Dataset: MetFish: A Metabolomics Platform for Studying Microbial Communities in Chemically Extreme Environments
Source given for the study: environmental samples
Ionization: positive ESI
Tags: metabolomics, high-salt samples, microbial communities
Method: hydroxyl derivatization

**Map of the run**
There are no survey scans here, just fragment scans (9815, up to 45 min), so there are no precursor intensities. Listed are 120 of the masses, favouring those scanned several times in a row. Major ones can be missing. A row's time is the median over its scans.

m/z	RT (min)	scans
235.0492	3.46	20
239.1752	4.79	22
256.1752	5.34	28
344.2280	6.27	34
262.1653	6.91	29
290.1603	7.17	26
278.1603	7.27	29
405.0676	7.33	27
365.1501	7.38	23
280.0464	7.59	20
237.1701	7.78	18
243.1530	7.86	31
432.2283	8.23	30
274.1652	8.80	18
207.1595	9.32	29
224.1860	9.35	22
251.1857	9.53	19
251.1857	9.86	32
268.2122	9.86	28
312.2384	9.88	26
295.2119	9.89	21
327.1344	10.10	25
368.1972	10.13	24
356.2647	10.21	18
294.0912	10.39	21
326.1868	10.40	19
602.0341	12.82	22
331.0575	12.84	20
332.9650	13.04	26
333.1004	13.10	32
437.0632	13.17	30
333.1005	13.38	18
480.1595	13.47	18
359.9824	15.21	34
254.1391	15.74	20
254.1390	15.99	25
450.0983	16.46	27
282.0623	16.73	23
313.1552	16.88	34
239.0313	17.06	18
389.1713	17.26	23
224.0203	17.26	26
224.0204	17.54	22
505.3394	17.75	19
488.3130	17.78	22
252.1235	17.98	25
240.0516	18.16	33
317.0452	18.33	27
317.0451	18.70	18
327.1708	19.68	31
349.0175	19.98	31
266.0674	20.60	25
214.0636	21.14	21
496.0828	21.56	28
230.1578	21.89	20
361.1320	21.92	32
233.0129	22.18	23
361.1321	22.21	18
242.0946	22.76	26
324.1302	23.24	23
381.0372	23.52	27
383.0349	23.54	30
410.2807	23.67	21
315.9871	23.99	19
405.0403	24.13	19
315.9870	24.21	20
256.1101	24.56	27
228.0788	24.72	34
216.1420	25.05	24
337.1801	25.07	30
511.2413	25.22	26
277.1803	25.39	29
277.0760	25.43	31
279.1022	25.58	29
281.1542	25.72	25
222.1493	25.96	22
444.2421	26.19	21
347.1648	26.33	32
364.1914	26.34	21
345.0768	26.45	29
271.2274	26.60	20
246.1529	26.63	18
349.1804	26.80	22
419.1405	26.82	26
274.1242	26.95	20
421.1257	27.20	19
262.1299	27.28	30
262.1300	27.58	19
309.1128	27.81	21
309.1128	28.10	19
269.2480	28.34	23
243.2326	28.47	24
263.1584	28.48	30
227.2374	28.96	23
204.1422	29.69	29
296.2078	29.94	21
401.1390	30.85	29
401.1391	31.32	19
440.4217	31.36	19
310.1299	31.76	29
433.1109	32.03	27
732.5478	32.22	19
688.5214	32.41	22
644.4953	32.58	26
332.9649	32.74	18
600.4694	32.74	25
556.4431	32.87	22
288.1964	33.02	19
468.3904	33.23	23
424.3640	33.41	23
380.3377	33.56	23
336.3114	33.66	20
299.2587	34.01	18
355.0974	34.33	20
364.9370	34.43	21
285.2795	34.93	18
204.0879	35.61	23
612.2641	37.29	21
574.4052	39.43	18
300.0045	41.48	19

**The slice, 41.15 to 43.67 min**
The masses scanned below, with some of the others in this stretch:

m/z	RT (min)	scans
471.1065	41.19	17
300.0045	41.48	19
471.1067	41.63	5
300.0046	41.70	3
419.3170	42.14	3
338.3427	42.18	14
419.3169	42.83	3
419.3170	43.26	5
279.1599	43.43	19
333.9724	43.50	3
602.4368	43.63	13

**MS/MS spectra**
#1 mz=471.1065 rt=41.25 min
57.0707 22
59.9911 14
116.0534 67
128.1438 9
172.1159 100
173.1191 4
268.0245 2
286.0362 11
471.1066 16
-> Likely aluminium adduct ion: AlC17H25O12Na+.

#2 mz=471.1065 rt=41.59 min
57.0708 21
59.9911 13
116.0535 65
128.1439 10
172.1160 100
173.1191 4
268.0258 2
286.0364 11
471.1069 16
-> Likely aluminium adduct ion: AlC17H25O12Na+.

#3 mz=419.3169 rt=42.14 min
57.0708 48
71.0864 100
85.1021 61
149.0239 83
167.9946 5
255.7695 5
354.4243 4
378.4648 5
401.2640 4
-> Likely formula C26H42O4 ([M+H]+, ion C26H43O4+). Class: Benzene and substituted derivatives.
Assigned peaks:
m/z 57.0708 C4H9+
m/z 71.0864 C5H11+
m/z 85.1021 C6H13+
m/z 149.0239 C8H5O3+

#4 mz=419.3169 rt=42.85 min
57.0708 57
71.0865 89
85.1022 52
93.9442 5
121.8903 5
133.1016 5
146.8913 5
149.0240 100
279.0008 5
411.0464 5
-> Likely formula C26H42O4 ([M+H]+, ion C26H43O4+). Class: Benzene and substituted derivatives.
Assigned peaks:
m/z 57.0708 C4H9+
m/z 71.0865 C5H11+
m/z 85.1022 C6H13+
m/z 133.1016 C10H13+
m/z 149.0240 C8H5O3+

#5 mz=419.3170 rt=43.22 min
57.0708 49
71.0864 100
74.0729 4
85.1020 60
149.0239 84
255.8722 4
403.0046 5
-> Likely formula C26H42O4 ([M+H]+, ion C26H43O4+). Class: Benzene and substituted derivatives.
Assigned peaks:
m/z 57.0708 C4H9+
m/z 71.0864 C5H11+
m/z 85.1020 C6H13+
m/z 149.0239 C8H5O3+

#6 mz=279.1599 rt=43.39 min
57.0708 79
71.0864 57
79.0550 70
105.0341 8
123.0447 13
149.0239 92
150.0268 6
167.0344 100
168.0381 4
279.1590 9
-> The ion is C16H23O4+. Class: Benzene and substituted derivatives.
Assigned peaks:
m/z 57.0708 C4H9+
m/z 71.0864 C5H11+
m/z 79.0550 C6H7+
m/z 105.0341 C7H5O+
m/z 123.0447 C7H7O2+
m/z 149.0239 C8H5O3+
m/z 167.0344 C8H7O4+
m/z 279.1590 precursor

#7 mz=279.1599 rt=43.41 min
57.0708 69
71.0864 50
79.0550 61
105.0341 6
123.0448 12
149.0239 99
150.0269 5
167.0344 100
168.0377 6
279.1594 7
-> The ion is C16H23O4+. Class: Benzene and substituted derivatives.
Assigned peaks:
m/z 57.0708 C4H9+
m/z 71.0864 C5H11+
m/z 79.0550 C6H7+
m/z 105.0341 C7H5O+
m/z 123.0448 C7H7O2+
m/z 149.0239 C8H5O3+
m/z 167.0344 C8H7O4+
m/z 279.1594 precursor

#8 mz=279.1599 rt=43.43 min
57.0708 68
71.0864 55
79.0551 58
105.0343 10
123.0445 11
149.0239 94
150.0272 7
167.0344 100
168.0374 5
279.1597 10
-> The ion is C16H23O4+. Class: Benzene and substituted derivatives.
Assigned peaks:
m/z 57.0708 C4H9+
m/z 71.0864 C5H11+
m/z 79.0551 C6H7+
m/z 105.0343 C7H5O+
m/z 123.0445 C7H7O2+
m/z 149.0239 C8H5O3+
m/z 167.0344 C8H7O4+
m/z 279.1597 precursor

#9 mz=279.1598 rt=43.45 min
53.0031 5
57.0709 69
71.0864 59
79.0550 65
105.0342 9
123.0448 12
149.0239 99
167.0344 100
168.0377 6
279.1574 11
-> The ion is C16H23O4+. Class: Benzene and substituted derivatives.
Assigned peaks:
m/z 53.0031 C3HO+
m/z 57.0709 C4H9+
m/z 71.0864 C5H11+
m/z 79.0550 C6H7+
m/z 105.0342 C7H5O+
m/z 123.0448 C7H7O2+
m/z 149.0239 C8H5O3+
m/z 167.0344 C8H7O4+

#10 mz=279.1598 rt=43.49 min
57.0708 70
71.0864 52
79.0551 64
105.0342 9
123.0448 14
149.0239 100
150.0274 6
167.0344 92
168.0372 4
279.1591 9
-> The ion is C16H23O4+. Class: Benzene and substituted derivatives.
Assigned peaks:
m/z 57.0708 C4H9+
m/z 71.0864 C5H11+
m/z 79.0551 C6H7+
m/z 105.0342 C7H5O+
m/z 123.0448 C7H7O2+
m/z 149.0239 C8H5O3+
m/z 167.0344 C8H7O4+
m/z 279.1591 precursor

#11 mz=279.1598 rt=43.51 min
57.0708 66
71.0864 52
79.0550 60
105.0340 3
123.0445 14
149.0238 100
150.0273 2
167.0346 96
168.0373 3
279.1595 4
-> Likely formula C16H22O4 ([M+H]+, ion C16H23O4+). Class: Benzene and substituted derivatives.
Assigned peaks:
m/z 57.0708 C4H9+
m/z 71.0864 C5H11+
m/z 79.0550 C6H7+
m/z 123.0445 C7H7O2+
m/z 149.0238 C8H5O3+
m/z 167.0346 C8H7O4+
m/z 279.1595 precursor
Ranked candidates for C16H22O4 [M+H]+:
Mono(2-ethylhexyl) terephthalate, CCCCC(CC)COC(=O)c1ccc(C(=O)O)cc1, p=0.17
4-octoxycarbonylbenzoic acid, CCCCCCCCOC(=O)c1ccc(C(=O)O)cc1, p=0.03
3-(2-ethylhexoxycarbonyl)benzoic acid, CCCCC(CC)COC(=O)c1cccc(C(=O)O)c1, p=0.03
none of these, p=0.77

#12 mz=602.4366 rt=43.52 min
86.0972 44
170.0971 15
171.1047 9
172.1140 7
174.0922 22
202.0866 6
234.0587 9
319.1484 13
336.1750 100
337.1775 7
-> Likely formula C35H59N3O3S ([M+H]+, ion C35H60N3O3S+). Class: Naphthalenes.
Assigned peaks:
m/z 86.0972 C5H12N+
m/z 170.0971 C12H12N+
m/z 172.1140 C12H14N+
m/z 174.0922 C11H12NO+
m/z 202.0866 C12H12NO2+
m/z 319.1484 C17H23N2O2S+
m/z 336.1750 C17H26N3O2S+
Ranked candidates for C35H59N3O3S [M+H]+:
CCCCCCCCCCCCCCCCCC(=O)NCCCCCNS(=O)(=O)c1cccc2c(N(C)C)cccc12 (in silico), p=0.21
none of these, p=0.79

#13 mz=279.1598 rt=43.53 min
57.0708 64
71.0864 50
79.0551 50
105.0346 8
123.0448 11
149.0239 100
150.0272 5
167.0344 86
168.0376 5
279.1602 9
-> Likely formula C16H22O4 ([M+H]+, ion C16H23O4+). Class: Benzene and substituted derivatives.
Assigned peaks:
m/z 57.0708 C4H9+
m/z 71.0864 C5H11+
m/z 79.0551 C6H7+
m/z 105.0346 C7H5O+
m/z 123.0448 C7H7O2+
m/z 149.0239 C8H5O3+
m/z 167.0344 C8H7O4+
m/z 279.1602 precursor
Ranked candidates for C16H22O4 [M+H]+:
Mono(2-ethylhexyl) terephthalate, CCCCC(CC)COC(=O)c1ccc(C(=O)O)cc1, p=0.17
4-octoxycarbonylbenzoic acid, CCCCCCCCOC(=O)c1ccc(C(=O)O)cc1, p=0.03
3-(2-ethylhexoxycarbonyl)benzoic acid, CCCCC(CC)COC(=O)c1cccc(C(=O)O)c1, p=0.03
none of these, p=0.77

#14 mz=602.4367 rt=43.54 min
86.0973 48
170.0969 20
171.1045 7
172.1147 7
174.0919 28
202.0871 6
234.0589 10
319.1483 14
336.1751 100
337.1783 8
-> Likely formula C35H59N3O3S ([M+H]+, ion C35H60N3O3S+). Class: Naphthalenes.
Assigned peaks:
m/z 86.0973 C5H12N+
m/z 170.0969 C12H12N+
m/z 174.0919 C11H12NO+
m/z 202.0871 C12H12NO2+
m/z 234.0589 C12H12NO2S+
m/z 319.1483 C17H23N2O2S+
m/z 336.1751 C17H26N3O2S+
Ranked candidates for C35H59N3O3S [M+H]+:
CCCCCCCCCCCCCCCCCC(=O)NCCCCCNS(=O)(=O)c1cccc2c(N(C)C)cccc12 (in silico), p=0.21
none of these, p=0.79

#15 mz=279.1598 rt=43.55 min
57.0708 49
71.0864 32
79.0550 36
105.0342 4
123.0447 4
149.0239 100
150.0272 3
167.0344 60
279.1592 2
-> The ion is C16H23O4+. Class: Benzene and substituted derivatives.
Assigned peaks:
m/z 57.0708 C4H9+
m/z 71.0864 C5H11+
m/z 79.0550 C6H7+
m/z 149.0239 C8H5O3+
m/z 167.0344 C8H7O4+
m/z 279.1592 precursor

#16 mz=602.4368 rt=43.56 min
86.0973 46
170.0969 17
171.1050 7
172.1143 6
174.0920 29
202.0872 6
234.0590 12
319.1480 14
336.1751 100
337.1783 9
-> Likely formula C35H59N3O3S ([M+H]+, ion C35H60N3O3S+). Class: Naphthalenes.
Assigned peaks:
m/z 86.0973 C5H12N+
m/z 170.0969 C12H12N+
m/z 174.0920 C11H12NO+
m/z 202.0872 C12H12NO2+
m/z 234.0590 C12H12NO2S+
m/z 336.1751 C17H26N3O2S+
Ranked candidates for C35H59N3O3S [M+H]+:
CCCCCCCCCCCCCCCCCC(=O)NCCCCCNS(=O)(=O)c1cccc2c(N(C)C)cccc12 (in silico), p=0.21
none of these, p=0.79

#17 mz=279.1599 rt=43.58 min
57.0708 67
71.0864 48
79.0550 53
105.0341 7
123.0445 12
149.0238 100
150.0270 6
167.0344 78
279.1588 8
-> The ion is C16H23O4+. Class: Benzene and substituted derivatives.
Assigned peaks:
m/z 57.0708 C4H9+
m/z 71.0864 C5H11+
m/z 79.0550 C6H7+
m/z 105.0341 C7H5O+
m/z 123.0445 C7H7O2+
m/z 149.0238 C8H5O3+
m/z 167.0344 C8H7O4+
m/z 279.1588 precursor

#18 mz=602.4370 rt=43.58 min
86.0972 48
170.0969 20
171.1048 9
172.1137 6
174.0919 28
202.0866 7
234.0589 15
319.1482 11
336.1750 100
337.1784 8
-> Likely formula C35H59N3O3S ([M+H]+, ion C35H60N3O3S+). Class: Naphthalenes.
Assigned peaks:
m/z 86.0972 C5H12N+
m/z 170.0969 C12H12N+
m/z 172.1137 C12H14N+
m/z 174.0919 C11H12NO+
m/z 202.0866 C12H12NO2+
m/z 234.0589 C12H12NO2S+
m/z 319.1482 C17H23N2O2S+
m/z 336.1750 C17H26N3O2S+
Ranked candidates for C35H59N3O3S [M+H]+:
CCCCCCCCCCCCCCCCCC(=O)NCCCCCNS(=O)(=O)c1cccc2c(N(C)C)cccc12 (in silico), p=0.21
none of these, p=0.79

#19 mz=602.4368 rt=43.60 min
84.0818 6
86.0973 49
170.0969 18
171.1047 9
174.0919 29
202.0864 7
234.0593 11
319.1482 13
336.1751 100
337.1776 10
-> Likely formula C35H59N3O3S ([M+H]+, ion C35H60N3O3S+). Class: Naphthalenes.
Assigned peaks:
m/z 84.0818 C5H10N+
m/z 86.0973 C5H12N+
m/z 170.0969 C12H12N+
m/z 174.0919 C11H12NO+
m/z 234.0593 C12H12NO2S+
m/z 319.1482 C17H23N2O2S+
m/z 336.1751 C17H26N3O2S+
Ranked candidates for C35H59N3O3S [M+H]+:
CCCCCCCCCCCCCCCCCC(=O)NCCCCCNS(=O)(=O)c1cccc2c(N(C)C)cccc12 (in silico), p=0.21
none of these, p=0.79

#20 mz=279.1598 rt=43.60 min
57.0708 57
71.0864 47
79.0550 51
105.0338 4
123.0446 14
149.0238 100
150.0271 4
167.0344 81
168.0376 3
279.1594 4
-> The ion is C16H23O4+. Class: Benzene and substituted derivatives.
Assigned peaks:
m/z 57.0708 C4H9+
m/z 71.0864 C5H11+
m/z 79.0550 C6H7+
m/z 123.0446 C7H7O2+
m/z 149.0238 C8H5O3+
m/z 167.0344 C8H7O4+
m/z 279.1594 precursor

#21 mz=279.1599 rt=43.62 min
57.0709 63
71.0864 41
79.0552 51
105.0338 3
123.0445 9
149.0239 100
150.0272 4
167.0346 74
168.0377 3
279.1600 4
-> Likely formula C16H22O4 ([M+H]+, ion C16H23O4+). Class: Benzene and substituted derivatives.
Assigned peaks:
m/z 57.0709 C4H9+
m/z 71.0864 C5H11+
m/z 79.0552 C6H7+
m/z 123.0445 C7H7O2+
m/z 149.0239 C8H5O3+
m/z 167.0346 C8H7O4+
m/z 279.1600 precursor
Ranked candidates for C16H22O4 [M+H]+:
Mono(2-ethylhexyl) terephthalate, CCCCC(CC)COC(=O)c1ccc(C(=O)O)cc1, p=0.17
4-octoxycarbonylbenzoic acid, CCCCCCCCOC(=O)c1ccc(C(=O)O)cc1, p=0.03
3-(2-ethylhexoxycarbonyl)benzoic acid, CCCCC(CC)COC(=O)c1cccc(C(=O)O)c1, p=0.03
none of these, p=0.77

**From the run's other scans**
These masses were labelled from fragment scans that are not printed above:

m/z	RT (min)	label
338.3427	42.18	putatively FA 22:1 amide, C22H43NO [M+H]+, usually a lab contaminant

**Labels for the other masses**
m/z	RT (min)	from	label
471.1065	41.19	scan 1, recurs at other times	probably an aluminium adduct ion (perhaps background, or a peak's tail)
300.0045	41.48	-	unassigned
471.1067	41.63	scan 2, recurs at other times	probably an aluminium adduct ion (perhaps background, or a peak's tail)
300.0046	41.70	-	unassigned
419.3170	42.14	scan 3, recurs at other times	probably C26H42O4 [M+H]+ (perhaps background, or a peak's tail)
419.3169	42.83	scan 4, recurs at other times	probably C26H42O4 [M+H]+ (perhaps background, or a peak's tail)
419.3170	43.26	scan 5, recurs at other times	probably C26H42O4 [M+H]+ (perhaps background, or a peak's tail)
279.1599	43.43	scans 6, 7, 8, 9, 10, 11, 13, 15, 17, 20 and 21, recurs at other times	probably C16H22O4 [M+H]+ (perhaps background, or a peak's tail)
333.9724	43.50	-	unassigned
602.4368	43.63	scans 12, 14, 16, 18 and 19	probably C35H59N3O3S [M+H]+